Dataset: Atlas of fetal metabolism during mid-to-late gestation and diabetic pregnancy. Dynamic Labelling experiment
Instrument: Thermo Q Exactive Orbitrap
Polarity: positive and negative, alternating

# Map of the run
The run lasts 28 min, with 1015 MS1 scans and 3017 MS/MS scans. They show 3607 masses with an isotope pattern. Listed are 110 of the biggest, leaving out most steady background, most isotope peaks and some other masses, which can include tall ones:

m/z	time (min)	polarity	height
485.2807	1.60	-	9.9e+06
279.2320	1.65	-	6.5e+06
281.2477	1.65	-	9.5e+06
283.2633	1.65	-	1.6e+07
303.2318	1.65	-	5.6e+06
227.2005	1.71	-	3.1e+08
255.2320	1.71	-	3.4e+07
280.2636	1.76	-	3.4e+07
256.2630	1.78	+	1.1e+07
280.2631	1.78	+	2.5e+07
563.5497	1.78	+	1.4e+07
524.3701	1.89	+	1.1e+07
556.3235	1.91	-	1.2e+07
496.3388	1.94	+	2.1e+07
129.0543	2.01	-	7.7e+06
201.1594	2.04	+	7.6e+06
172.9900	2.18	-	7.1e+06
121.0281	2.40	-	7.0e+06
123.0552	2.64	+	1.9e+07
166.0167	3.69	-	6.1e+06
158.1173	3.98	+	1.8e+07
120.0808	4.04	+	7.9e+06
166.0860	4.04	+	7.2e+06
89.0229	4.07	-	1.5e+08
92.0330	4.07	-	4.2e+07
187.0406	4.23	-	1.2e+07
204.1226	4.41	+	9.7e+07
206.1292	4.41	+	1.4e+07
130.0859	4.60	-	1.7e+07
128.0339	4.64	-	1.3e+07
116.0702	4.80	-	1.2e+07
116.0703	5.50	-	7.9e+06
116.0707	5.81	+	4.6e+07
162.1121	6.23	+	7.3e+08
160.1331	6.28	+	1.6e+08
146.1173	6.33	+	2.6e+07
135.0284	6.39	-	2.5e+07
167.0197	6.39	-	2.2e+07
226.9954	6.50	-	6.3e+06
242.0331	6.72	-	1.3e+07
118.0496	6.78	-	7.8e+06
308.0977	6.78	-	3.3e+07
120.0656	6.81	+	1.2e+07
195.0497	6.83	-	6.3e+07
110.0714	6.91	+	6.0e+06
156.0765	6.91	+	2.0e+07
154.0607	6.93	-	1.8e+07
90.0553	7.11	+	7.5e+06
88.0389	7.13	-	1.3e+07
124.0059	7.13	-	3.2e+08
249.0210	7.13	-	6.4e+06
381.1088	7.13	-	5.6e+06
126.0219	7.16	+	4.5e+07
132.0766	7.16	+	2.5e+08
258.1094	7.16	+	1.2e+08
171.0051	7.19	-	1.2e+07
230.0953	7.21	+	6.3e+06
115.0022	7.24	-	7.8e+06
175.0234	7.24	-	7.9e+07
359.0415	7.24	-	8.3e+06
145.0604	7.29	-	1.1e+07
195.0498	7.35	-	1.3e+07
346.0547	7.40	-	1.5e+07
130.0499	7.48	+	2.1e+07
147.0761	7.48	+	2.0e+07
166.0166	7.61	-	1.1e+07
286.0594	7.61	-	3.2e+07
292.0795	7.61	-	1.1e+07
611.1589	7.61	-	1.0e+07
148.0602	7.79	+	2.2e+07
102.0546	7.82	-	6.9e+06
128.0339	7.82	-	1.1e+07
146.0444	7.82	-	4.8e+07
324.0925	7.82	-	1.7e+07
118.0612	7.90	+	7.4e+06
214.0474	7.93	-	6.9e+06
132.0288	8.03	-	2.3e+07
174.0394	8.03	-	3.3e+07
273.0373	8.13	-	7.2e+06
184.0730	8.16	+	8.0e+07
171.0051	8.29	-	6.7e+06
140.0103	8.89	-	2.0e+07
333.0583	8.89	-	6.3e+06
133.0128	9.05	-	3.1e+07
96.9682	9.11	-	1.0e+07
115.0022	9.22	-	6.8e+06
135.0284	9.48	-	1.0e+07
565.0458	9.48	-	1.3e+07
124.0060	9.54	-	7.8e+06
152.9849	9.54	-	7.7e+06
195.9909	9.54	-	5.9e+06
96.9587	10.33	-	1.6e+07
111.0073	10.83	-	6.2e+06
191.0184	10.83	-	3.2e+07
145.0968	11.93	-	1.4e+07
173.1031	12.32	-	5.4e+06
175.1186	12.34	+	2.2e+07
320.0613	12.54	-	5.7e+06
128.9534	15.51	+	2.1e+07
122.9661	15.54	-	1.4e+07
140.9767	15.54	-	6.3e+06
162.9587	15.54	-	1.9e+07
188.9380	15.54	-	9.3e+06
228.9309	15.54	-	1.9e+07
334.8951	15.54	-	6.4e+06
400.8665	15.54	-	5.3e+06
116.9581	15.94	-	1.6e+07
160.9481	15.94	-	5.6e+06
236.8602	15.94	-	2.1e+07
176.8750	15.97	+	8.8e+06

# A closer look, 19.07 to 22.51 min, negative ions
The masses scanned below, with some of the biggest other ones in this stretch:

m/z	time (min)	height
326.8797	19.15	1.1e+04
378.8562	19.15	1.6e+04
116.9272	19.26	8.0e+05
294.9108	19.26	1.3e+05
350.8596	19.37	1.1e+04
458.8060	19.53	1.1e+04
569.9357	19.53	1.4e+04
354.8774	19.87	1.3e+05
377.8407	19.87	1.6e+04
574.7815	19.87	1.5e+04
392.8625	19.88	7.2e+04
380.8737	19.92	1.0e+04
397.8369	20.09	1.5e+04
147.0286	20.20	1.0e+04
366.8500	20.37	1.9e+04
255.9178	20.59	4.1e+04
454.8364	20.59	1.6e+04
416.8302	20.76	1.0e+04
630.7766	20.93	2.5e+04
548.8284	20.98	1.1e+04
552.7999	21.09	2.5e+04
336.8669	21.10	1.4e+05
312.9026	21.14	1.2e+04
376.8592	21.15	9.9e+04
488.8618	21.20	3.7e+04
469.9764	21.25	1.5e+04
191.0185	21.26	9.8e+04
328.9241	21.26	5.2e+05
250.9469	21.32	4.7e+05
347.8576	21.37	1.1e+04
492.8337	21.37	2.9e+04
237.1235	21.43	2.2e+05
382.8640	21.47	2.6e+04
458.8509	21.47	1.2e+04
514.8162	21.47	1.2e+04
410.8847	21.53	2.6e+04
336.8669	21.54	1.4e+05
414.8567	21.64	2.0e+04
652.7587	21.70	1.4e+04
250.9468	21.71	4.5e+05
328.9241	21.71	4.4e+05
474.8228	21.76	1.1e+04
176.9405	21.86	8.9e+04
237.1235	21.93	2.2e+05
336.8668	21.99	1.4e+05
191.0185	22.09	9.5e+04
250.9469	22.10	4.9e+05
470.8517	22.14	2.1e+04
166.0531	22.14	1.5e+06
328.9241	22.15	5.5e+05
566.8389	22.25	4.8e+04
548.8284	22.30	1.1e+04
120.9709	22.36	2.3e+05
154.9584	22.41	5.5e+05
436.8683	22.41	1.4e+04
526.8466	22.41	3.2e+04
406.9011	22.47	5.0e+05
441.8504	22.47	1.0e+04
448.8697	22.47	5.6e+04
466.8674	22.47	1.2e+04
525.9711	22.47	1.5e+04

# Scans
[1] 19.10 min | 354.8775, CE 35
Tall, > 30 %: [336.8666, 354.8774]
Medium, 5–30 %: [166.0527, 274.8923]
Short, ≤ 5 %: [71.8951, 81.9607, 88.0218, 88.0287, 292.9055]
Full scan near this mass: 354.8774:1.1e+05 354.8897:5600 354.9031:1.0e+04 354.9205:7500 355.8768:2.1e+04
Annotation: Reads as inorganic or metal-containing ion.

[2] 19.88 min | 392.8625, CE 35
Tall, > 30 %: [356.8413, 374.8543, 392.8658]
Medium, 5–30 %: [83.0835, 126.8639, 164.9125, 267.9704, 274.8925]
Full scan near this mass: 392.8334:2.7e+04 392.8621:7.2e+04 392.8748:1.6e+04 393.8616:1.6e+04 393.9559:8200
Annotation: Precursor loses H2O to 374.8543, 2 H2O to 356.8413.

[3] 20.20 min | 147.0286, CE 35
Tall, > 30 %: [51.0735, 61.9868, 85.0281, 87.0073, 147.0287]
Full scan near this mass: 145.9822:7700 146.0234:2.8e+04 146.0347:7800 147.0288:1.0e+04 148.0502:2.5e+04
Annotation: Best ion formula, uncertain: C5H7O5-. The spectrum may be mixed.

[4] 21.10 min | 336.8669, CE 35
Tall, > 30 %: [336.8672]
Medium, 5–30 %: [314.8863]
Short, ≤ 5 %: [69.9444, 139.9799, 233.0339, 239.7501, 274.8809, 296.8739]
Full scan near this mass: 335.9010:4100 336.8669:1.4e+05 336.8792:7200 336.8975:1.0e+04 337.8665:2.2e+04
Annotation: Reads as inorganic or metal-containing ion.

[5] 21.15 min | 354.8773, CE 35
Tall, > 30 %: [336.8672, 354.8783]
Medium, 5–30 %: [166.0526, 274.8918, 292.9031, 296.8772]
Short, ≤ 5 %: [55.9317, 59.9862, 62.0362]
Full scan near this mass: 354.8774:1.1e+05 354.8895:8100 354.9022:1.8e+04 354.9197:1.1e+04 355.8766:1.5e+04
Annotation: Reads as inorganic or metal-containing ion.

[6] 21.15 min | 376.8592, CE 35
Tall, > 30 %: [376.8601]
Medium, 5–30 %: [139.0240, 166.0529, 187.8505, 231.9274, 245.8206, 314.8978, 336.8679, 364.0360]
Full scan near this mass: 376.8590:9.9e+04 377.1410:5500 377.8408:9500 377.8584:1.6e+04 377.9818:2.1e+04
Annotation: Reads as inorganic or metal-containing ion.

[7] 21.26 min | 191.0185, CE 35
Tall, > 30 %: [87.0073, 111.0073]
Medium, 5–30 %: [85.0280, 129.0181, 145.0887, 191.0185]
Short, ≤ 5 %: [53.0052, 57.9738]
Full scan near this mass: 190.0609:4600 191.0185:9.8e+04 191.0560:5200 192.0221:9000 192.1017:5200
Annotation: Composition C6H7O7-; not identified further. A better scan would help confirm this.

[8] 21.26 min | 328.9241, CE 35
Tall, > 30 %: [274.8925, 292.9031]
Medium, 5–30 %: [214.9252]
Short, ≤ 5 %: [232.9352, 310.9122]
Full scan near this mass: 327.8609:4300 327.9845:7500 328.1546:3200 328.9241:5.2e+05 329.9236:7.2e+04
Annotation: Reads as inorganic or metal-containing ion.

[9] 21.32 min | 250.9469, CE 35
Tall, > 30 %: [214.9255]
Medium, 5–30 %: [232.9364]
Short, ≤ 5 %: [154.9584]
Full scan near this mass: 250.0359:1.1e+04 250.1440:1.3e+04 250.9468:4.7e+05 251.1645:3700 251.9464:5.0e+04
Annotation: Reads as inorganic or metal-containing ion.

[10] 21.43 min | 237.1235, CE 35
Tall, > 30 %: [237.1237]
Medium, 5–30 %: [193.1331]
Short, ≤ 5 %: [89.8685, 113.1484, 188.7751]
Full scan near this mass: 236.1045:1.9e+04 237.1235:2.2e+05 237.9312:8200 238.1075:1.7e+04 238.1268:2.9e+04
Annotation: Composition C12H17N2O3-; not identified further. A better scan would help confirm this.

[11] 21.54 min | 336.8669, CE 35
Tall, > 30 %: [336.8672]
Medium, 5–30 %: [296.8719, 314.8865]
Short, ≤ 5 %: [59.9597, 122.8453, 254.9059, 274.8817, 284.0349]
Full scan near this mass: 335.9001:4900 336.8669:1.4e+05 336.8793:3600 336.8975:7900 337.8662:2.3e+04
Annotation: Reads as inorganic or metal-containing ion.

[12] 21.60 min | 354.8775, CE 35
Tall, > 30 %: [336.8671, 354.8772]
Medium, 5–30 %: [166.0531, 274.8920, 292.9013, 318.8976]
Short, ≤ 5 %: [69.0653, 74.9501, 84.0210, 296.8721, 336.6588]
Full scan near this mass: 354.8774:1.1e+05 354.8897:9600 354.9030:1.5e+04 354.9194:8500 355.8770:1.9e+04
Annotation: Reads as inorganic or metal-containing ion.

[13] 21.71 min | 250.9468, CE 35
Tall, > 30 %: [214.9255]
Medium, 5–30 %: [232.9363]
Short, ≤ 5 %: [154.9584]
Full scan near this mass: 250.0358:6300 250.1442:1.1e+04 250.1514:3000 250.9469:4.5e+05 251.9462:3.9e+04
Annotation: Reads as inorganic or metal-containing ion.

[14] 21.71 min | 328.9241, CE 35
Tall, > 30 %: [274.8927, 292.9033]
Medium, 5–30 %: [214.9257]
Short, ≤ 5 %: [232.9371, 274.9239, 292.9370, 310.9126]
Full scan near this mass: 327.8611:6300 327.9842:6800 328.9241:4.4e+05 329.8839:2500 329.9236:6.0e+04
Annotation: Reads as inorganic or metal-containing ion.

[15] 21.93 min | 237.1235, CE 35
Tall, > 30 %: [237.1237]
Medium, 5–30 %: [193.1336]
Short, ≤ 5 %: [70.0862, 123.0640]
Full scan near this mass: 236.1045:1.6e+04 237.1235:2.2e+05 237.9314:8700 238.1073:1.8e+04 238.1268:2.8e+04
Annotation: Best ion formula, uncertain: C12H17N2O3-. A better scan would help confirm this.
Annotated peaks:
- 193.1336 = C11H17N2O- (loss of CO2)
- 237.1237 = C12H17N2O3- precursor

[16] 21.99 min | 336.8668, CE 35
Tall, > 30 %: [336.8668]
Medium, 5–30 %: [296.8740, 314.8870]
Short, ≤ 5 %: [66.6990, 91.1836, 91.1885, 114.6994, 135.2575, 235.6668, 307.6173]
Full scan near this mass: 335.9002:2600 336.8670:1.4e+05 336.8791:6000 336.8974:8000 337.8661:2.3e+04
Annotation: Reads as inorganic or metal-containing ion. A better scan would help confirm this.

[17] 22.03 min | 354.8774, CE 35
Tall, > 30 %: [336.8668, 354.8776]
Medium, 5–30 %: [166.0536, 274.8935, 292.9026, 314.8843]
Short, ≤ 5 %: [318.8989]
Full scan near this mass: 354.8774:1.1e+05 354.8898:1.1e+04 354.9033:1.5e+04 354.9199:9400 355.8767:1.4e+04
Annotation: Reads as inorganic or metal-containing ion.

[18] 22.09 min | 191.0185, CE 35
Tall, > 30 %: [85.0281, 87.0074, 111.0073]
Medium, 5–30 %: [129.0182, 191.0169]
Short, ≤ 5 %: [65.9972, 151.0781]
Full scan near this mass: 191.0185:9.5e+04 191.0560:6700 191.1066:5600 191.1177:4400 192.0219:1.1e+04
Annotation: Composition C6H7O7-; not identified further. A better scan would help confirm this.

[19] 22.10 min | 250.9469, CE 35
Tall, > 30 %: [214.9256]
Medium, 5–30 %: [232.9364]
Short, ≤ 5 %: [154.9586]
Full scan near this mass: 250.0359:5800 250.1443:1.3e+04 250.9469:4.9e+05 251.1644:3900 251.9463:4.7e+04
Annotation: Reads as inorganic or metal-containing ion.

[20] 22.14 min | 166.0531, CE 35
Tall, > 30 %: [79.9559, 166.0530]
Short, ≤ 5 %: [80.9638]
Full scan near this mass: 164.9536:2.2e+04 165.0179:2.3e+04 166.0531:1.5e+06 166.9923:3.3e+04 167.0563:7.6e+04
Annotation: Reads as inorganic or metal-containing ion. A better scan would help confirm this.

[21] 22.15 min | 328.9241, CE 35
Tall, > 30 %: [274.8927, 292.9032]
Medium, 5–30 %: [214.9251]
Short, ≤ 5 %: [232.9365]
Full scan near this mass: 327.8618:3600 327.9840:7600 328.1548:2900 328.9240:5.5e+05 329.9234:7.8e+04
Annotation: Reads as inorganic or metal-containing ion.

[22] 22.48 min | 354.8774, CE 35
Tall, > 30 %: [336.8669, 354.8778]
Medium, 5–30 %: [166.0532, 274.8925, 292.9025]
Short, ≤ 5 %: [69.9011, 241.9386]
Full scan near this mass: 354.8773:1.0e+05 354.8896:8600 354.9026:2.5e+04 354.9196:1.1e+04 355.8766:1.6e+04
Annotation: Reads as inorganic or metal-containing ion.

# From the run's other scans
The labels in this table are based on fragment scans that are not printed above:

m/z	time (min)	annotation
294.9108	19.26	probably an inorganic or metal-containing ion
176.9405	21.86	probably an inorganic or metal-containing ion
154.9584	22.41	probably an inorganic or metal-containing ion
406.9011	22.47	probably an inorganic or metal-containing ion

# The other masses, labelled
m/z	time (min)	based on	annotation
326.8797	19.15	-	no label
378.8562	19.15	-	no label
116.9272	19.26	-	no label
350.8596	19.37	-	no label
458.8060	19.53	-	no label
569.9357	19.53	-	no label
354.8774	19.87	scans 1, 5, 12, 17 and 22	probably an inorganic or metal-containing ion
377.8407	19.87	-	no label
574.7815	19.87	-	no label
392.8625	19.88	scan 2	no label
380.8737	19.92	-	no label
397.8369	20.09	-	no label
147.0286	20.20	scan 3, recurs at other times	tentatively C5H7O5- (the spectrum may be mixed) (perhaps background, or a peak's tail)
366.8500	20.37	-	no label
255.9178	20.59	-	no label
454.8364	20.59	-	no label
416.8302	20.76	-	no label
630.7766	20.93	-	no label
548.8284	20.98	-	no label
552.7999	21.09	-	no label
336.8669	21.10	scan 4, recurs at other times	probably an inorganic or metal-containing ion (perhaps background, or a peak's tail)
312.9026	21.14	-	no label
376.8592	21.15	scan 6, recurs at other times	probably an inorganic or metal-containing ion (perhaps background, or a peak's tail)
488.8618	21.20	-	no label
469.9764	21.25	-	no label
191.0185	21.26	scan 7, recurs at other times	probably C6H7O7- (perhaps background, or a peak's tail)
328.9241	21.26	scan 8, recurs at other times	probably an inorganic or metal-containing ion (perhaps background, or a peak's tail)
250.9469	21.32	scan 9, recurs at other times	probably an inorganic or metal-containing ion (perhaps background, or a peak's tail)
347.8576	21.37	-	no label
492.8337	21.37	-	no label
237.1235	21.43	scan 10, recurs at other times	probably C12H17N2O3- (perhaps background, or a peak's tail)
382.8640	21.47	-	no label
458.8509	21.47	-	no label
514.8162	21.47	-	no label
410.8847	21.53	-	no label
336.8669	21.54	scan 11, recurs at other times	probably an inorganic or metal-containing ion (perhaps background, or a peak's tail)
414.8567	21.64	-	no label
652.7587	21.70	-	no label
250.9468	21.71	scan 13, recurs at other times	probably an inorganic or metal-containing ion (perhaps background, or a peak's tail)
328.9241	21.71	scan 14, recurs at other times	probably an inorganic or metal-containing ion (perhaps background, or a peak's tail)
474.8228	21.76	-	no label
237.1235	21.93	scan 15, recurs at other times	tentatively C12H17N2O3- (perhaps background, or a peak's tail)
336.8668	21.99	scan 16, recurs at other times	probably an inorganic or metal-containing ion (perhaps background, or a peak's tail)
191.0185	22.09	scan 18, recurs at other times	probably C6H7O7- (perhaps background, or a peak's tail)
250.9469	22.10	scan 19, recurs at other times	probably an inorganic or metal-containing ion (perhaps background, or a peak's tail)
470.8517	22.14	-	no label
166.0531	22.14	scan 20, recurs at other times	probably an inorganic or metal-containing ion (perhaps background, or a peak's tail)
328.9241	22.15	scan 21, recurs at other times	probably an inorganic or metal-containing ion (perhaps background, or a peak's tail)
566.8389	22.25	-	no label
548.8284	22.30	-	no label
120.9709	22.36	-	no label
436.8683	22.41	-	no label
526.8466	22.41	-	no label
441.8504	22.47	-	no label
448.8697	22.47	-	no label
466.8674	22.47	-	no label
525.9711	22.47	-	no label